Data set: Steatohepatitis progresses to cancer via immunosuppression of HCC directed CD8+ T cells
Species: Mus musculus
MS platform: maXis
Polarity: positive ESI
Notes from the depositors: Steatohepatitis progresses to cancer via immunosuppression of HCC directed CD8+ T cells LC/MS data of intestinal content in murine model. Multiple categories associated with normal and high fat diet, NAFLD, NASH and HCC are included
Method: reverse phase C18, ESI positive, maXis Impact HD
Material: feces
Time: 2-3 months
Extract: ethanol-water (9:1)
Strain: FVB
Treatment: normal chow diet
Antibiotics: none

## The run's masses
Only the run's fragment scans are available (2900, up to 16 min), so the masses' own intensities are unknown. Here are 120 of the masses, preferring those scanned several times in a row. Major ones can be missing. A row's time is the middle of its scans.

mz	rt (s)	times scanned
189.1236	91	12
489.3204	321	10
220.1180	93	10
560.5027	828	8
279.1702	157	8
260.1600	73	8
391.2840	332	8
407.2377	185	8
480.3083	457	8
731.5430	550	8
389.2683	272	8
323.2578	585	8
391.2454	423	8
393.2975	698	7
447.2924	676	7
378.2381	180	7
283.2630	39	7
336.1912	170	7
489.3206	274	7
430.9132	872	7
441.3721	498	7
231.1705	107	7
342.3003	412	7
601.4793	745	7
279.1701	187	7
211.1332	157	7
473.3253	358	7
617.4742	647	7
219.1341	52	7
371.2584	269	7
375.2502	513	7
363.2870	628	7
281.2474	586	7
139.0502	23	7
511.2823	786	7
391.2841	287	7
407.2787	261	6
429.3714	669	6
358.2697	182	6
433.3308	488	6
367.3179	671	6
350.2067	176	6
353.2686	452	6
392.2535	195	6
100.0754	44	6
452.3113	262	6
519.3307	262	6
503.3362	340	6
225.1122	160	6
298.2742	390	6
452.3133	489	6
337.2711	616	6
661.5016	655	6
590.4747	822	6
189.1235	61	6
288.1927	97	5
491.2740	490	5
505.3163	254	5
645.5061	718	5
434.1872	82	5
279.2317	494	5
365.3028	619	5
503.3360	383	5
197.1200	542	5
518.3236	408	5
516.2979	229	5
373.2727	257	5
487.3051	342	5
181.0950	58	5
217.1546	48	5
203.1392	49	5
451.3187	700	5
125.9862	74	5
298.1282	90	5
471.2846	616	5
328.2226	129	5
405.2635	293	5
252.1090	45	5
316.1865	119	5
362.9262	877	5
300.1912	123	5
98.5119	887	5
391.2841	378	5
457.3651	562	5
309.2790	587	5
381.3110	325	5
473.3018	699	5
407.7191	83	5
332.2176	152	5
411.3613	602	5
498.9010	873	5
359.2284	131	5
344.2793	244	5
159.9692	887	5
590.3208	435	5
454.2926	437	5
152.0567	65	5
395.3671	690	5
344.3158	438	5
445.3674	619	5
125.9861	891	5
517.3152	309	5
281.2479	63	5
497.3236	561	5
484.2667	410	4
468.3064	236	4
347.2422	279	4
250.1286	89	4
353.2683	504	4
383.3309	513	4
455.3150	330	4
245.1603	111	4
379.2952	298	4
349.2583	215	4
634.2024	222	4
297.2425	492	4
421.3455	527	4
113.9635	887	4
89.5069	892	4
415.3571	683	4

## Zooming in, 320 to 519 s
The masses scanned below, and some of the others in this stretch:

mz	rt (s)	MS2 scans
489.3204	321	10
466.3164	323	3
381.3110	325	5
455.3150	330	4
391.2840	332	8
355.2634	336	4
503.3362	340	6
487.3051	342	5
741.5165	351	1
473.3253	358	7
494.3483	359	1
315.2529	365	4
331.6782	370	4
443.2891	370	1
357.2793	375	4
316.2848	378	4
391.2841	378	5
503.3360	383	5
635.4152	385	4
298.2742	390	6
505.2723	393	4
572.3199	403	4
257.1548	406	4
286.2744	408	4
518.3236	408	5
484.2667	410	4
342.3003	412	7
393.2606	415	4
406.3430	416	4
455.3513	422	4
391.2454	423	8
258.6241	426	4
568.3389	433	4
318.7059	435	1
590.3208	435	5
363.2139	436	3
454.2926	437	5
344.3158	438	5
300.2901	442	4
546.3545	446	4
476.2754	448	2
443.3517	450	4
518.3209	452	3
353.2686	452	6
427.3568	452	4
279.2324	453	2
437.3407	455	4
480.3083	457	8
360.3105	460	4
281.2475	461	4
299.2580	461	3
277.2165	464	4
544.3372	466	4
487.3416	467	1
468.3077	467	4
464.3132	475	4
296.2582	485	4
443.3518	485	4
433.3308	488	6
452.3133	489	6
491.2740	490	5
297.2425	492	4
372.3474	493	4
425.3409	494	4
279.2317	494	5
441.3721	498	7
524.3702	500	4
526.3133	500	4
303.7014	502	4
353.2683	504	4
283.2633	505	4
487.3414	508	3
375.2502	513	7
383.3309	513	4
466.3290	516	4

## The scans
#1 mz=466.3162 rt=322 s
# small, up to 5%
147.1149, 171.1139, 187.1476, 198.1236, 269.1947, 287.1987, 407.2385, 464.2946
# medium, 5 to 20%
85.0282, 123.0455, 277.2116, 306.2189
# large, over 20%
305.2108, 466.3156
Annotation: The ion is C26H44NO6+.
Peaks:
m/z 466.3156 precursor
m/z 306.2189 C19H30O3+•
m/z 305.2108 C19H29O3+
m/z 187.1476 C14H19+
m/z 85.0282 C4H5O2+

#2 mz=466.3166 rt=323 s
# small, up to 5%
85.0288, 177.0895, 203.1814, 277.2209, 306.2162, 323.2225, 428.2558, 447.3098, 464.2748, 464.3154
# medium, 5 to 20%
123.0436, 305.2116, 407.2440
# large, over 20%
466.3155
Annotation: Tentative composition C26H44NO6+.
Peaks:
m/z 466.3155 precursor
m/z 407.2440 C23H35O6+
m/z 323.2225 C19H31O4+
m/z 305.2116 C19H29O3+
m/z 123.0436 C7H7O2+
m/z 85.0288 C4H5O2+

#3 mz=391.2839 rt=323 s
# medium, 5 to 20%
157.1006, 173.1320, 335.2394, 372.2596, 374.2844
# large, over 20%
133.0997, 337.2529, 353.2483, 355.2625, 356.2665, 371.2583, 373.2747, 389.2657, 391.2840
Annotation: The ion is C24H39O4+. A better scan would help confirm this.

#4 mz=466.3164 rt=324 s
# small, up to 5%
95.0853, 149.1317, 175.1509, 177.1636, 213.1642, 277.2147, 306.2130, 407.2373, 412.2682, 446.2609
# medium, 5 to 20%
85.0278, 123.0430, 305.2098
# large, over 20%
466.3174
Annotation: Tentative composition C26H44NO6+.

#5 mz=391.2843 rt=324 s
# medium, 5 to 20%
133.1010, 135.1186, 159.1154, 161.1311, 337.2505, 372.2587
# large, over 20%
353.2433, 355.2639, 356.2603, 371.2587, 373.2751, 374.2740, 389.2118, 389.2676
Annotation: The ion is C24H39O4+.

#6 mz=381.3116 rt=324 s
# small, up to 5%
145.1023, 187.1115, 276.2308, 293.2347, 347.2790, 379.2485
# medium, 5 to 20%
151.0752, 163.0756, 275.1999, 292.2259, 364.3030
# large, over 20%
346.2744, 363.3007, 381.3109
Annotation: Tentative composition C22H41N2O3+.
Peaks:
m/z 381.3109 precursor
m/z 363.3007 C22H39N2O2+
m/z 346.2744 C22H36NO2+
m/z 292.2259 C18H30NO2+
m/z 187.1115 C13H15O+
m/z 163.0756 C10H11O2+
m/z 151.0752 C9H11O2+

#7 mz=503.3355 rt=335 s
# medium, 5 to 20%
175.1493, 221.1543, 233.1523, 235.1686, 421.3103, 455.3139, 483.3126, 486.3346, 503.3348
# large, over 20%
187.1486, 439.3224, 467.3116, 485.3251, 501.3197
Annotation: The ion is C30H47O6+.
Peaks:
m/z 503.3348 precursor
m/z 486.3346 C30H46O5+•
m/z 485.3251 C30H45O5+
m/z 455.3139 C29H43O4+
m/z 439.3224 C29H43O3+
m/z 421.3103 C29H41O2+
m/z 235.1686 C15H23O2+
m/z 221.1543 C14H21O2+
m/z 187.1486 C14H19+

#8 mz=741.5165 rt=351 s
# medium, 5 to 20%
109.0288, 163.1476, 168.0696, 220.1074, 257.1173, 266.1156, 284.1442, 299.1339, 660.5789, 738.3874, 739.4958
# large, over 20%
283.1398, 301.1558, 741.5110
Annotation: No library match. No confident formula. By mass alone: 163.1476 C12H19+, 109.0288 C6H5O2+.

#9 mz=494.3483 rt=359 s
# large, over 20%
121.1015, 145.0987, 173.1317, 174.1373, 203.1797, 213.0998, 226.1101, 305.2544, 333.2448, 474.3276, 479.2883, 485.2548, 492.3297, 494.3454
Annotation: Tentative composition C28H48NO6+. Much of the strong signal is not assigned to this ion.

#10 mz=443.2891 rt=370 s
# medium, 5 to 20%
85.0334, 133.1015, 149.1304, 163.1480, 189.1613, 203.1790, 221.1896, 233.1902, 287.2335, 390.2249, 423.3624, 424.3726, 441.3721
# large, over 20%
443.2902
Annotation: Tentative composition C24H40N2NaO4+. This ion alone may not settle the call.

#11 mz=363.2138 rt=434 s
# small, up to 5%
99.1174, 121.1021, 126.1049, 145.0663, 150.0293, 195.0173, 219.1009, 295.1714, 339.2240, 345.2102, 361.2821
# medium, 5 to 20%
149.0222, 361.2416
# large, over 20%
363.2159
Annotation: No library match. No confident formula. By mass alone: 150.0293 C6H4N3O2+, 99.1174 C7H15+.

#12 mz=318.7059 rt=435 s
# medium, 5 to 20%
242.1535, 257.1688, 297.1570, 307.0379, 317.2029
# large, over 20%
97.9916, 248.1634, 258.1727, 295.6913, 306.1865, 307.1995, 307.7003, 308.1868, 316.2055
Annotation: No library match. No confident formula.

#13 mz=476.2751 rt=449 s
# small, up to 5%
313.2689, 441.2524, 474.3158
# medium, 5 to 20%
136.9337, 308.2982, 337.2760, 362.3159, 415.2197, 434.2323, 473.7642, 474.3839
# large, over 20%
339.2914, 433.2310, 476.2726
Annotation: Probably LPE 16:0, C21H44NO7P, as [M+Na]+.

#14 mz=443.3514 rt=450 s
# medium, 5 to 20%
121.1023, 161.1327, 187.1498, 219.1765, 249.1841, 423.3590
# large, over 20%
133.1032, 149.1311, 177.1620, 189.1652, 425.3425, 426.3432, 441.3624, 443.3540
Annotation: The ion is C29H47O3+. A better scan would help confirm this.

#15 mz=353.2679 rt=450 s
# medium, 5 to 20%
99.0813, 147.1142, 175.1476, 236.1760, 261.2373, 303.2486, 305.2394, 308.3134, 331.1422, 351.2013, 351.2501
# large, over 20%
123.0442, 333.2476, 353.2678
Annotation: Tentative composition C21H37O4+. A better scan would help confirm this.

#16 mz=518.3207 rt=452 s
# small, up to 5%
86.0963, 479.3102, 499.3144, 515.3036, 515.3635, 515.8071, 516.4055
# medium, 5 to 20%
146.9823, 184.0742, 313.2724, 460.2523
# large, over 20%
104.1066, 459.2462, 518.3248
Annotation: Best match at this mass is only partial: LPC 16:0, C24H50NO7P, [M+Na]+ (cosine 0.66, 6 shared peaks). No confident formula. Precursor loses C3H9N to 459.2462. By mass alone: 104.1066 C5H14NO+, 86.0963 C5H12N+. Possible markers: 104.1066 (choline).

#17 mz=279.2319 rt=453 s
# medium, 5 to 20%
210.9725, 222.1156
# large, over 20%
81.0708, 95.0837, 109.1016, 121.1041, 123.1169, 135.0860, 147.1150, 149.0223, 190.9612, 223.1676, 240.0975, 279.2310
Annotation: The ion is C18H31O2+.

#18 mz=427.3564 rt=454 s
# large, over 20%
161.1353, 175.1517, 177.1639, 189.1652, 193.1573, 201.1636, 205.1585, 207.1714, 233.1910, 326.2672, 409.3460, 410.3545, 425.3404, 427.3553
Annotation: The ion is C29H47O2+. A better scan would help confirm this.

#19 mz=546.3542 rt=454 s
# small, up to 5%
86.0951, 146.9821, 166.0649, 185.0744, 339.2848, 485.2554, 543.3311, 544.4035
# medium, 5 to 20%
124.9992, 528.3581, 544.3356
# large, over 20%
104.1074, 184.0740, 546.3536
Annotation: Tentatively the lipid LPC 20:3 (C28H52NO7P, [M+H]+).
Peaks:
m/z 546.3536 precursor
m/z 184.0740 C5H15NO4P+
m/z 124.9992 C2H6O4P+
m/z 104.1074 C5H14NO+

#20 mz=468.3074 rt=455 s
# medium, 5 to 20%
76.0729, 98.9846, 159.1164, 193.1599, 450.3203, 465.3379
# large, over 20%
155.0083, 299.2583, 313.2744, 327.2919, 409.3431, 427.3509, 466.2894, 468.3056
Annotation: Tentative composition C22H47NO7P+. A better scan would help confirm this.

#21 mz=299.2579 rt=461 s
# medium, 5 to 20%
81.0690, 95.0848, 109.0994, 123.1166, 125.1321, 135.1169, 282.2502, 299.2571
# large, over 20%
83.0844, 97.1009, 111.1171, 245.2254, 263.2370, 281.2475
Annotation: The ion is C18H35O3+.
Peaks:
m/z 299.2571 precursor
m/z 281.2475 C18H33O2+
m/z 263.2370 C18H31O+
m/z 245.2254 C18H29+
m/z 135.1169 C10H15+
m/z 125.1321 C9H17+
m/z 123.1166 C9H15+
m/z 111.1171 C8H15+
m/z 97.1009 C7H13+
m/z 95.0848 C7H11+
m/z 81.0690 C6H9+

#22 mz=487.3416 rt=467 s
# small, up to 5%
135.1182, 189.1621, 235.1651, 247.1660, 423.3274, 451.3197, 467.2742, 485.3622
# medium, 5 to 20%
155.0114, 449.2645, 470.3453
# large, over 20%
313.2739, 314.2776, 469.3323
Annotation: Likely formula C30H46O5 ([M+H]+, ion C30H47O5+).
Peaks:
m/z 469.3323 C30H45O4+
m/z 313.2739 C19H37O3+

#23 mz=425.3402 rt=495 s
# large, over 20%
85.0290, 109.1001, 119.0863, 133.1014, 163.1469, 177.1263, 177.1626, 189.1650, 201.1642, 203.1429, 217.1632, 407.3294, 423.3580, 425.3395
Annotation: The ion is C29H45O2+. A better scan would help confirm this.

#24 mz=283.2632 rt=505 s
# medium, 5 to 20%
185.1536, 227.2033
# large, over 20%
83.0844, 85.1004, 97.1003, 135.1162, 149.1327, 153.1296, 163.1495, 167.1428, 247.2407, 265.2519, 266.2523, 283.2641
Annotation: The ion is C18H35O2+.
Peaks:
m/z 283.2641 precursor
m/z 265.2519 C18H33O+
m/z 185.1536 C11H21O2+
m/z 167.1428 C11H19O+
m/z 149.1327 C11H17+
m/z 135.1162 C10H15+
m/z 97.1003 C7H13+
m/z 85.1004 C6H13+

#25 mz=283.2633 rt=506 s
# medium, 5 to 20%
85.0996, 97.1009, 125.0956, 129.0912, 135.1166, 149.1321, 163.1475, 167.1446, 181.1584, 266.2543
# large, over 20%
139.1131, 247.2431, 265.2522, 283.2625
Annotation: The ion is C18H35O2+.
Peaks:
m/z 283.2625 precursor
m/z 265.2522 C18H33O+
m/z 247.2431 C18H31+
m/z 181.1584 C12H21O+
m/z 149.1321 C11H17+
m/z 135.1166 C10H15+
m/z 129.0912 C7H13O2+
m/z 125.0956 C8H13O+
m/z 97.1009 C7H13+

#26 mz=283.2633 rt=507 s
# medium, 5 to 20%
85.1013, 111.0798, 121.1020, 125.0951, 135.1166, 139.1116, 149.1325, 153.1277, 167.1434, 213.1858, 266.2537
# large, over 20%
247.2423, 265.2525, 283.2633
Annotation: The ion is C18H35O2+.
Peaks:
m/z 283.2633 precursor
m/z 265.2525 C18H33O+
m/z 247.2423 C18H31+
m/z 213.1858 C13H25O2+
m/z 167.1434 C11H19O+
m/z 153.1277 C10H17O+
m/z 149.1325 C11H17+
m/z 139.1116 C9H15O+
m/z 135.1166 C10H15+
m/z 125.0951 C8H13O+
m/z 121.1020 C9H13+
m/z 111.0798 C7H11O+
m/z 85.1013 C6H13+

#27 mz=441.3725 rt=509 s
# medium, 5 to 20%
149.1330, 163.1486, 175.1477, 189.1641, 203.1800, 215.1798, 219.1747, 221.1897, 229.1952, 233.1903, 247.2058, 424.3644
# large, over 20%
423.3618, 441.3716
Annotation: The ion is C30H49O2+. Class: Prenol lipids.
Peaks:
m/z 441.3716 precursor
m/z 423.3618 C30H47O+
m/z 247.2058 C17H27O+
m/z 233.1903 C16H25O+
m/z 229.1952 C17H25+
m/z 221.1897 C15H25O+
m/z 219.1747 C15H23O+
m/z 215.1798 C16H23+
m/z 203.1800 C15H23+
m/z 189.1641 C14H21+
m/z 175.1477 C13H19+
m/z 163.1486 C12H19+
m/z 149.1330 C11H17+

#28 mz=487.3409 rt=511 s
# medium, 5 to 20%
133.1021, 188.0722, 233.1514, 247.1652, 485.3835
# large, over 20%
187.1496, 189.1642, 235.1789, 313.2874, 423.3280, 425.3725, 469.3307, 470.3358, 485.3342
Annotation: The ion is C30H47O5+.

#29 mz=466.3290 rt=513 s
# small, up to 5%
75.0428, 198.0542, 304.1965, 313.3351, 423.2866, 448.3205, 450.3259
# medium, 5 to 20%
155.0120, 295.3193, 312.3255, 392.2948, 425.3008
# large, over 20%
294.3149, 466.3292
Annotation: Likely formula C23H48NO6P ([M+H]+, ion C23H49NO6P+).
Structure candidates for C23H48NO6P [M+H]+, most likely first:
0.09 CCCCCCCCC=CCCCCCCCCNCCOP(=O)(O)OCC(O)CO (in silico)
0.91 not listed
Peaks:
m/z 466.3292 precursor
m/z 448.3205 C23H47NO5P+
m/z 425.3008 C21H46O6P+
m/z 312.3255 C20H42NO+
m/z 294.3149 C20H40N+

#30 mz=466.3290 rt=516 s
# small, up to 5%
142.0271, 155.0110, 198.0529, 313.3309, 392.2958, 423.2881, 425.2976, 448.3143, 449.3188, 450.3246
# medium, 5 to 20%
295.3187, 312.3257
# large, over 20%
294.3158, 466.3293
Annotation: Likely formula C23H48NO6P ([M+H]+, ion C23H49NO6P+).
Structure candidates for C23H48NO6P [M+H]+, most likely first:
0.09 CCCCCCCCC=CCCCCCCCCNCCOP(=O)(O)OCC(O)CO (in silico)
0.91 not listed
Peaks:
m/z 466.3293 precursor
m/z 423.2881 C21H44O6P+
m/z 312.3257 C20H42NO+
m/z 294.3158 C20H40N+
m/z 198.0529 C5H13NO5P+
m/z 155.0110 C3H8O5P+
m/z 142.0271 C2H9NO4P+

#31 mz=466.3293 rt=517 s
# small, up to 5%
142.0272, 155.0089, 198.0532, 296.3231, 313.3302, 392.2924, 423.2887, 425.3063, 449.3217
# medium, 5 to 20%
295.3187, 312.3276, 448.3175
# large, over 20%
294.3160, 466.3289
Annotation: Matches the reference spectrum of LPE O-18:1: C23H48NO6P, ion [M+H]+. Double-bond position and branching are not determined.
Peaks:
m/z 448.3175 C23H47NO5P+
m/z 392.2924 C20H43NO4P+
m/z 294.3160 C20H40N+
m/z 198.0532 C5H13NO5P+

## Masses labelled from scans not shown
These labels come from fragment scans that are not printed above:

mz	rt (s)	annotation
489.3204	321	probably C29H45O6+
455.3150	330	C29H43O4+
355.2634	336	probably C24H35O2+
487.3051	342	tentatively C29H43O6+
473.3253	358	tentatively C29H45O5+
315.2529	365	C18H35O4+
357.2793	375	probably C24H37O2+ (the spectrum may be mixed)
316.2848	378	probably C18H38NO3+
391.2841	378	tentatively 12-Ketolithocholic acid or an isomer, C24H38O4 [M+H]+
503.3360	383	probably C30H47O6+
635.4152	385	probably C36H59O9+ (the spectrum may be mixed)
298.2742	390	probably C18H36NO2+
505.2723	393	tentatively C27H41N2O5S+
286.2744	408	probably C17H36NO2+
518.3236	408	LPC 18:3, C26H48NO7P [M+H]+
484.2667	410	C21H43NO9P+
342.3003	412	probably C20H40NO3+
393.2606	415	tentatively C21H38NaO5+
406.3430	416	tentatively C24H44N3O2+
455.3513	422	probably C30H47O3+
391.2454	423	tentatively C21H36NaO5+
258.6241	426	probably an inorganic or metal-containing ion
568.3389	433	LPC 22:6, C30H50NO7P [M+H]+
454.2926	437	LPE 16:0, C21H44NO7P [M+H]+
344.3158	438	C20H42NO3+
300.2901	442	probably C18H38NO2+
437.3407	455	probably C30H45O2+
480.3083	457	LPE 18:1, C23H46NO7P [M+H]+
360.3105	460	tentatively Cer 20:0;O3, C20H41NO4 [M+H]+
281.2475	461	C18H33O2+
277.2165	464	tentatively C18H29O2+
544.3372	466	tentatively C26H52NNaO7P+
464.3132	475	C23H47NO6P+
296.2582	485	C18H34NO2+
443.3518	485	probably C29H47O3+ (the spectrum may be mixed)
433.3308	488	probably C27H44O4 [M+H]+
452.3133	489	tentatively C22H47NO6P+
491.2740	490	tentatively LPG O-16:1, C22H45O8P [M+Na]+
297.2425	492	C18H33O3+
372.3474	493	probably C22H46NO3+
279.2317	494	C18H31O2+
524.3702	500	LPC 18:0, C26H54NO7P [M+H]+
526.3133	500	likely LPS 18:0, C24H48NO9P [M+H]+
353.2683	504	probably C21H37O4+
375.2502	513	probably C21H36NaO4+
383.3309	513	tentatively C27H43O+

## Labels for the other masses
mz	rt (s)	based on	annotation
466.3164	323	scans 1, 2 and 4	C26H44NO6+
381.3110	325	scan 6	tentatively C22H41N2O3+
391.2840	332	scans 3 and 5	probably C24H39O4+
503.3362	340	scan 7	C30H47O6+
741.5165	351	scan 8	not assigned
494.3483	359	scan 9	tentatively C28H48NO6+ (the spectrum may be mixed)
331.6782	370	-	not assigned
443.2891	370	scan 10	tentatively C24H40N2NaO4+
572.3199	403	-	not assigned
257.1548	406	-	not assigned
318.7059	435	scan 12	not assigned
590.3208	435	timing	probably [M+Na]+ of the molecule that gives 568.3389 (LPC 22:6)
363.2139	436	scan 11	not assigned
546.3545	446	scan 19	tentatively LPC 20:3, C28H52NO7P [M+H]+
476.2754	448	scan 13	likely LPE 16:0, C21H44NO7P [M+Na]+
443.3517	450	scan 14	probably C29H47O3+
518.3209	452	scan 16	not assigned
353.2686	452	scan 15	tentatively C21H37O4+
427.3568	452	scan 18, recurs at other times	probably C29H47O2+ (perhaps background, or a peak's tail)
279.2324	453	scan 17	probably C18H31O2+
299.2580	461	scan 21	C18H35O3+
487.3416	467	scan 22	probably C30H46O5 [M+H]+
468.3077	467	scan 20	tentatively C22H47NO7P+
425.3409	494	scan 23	probably C29H45O2+
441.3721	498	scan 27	C30H49O2+
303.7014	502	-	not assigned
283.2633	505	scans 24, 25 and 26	C18H35O2+
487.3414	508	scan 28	probably C30H47O5+
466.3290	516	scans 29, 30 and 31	putatively LPE O-18:1, C23H48NO6P [M+H]+

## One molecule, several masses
- At 433 s, 2 masses probably come from one molecule, LPC 22:6 (C30H50NO7P): 568.3389 [M+H]+ and 590.3208 [M+Na]+.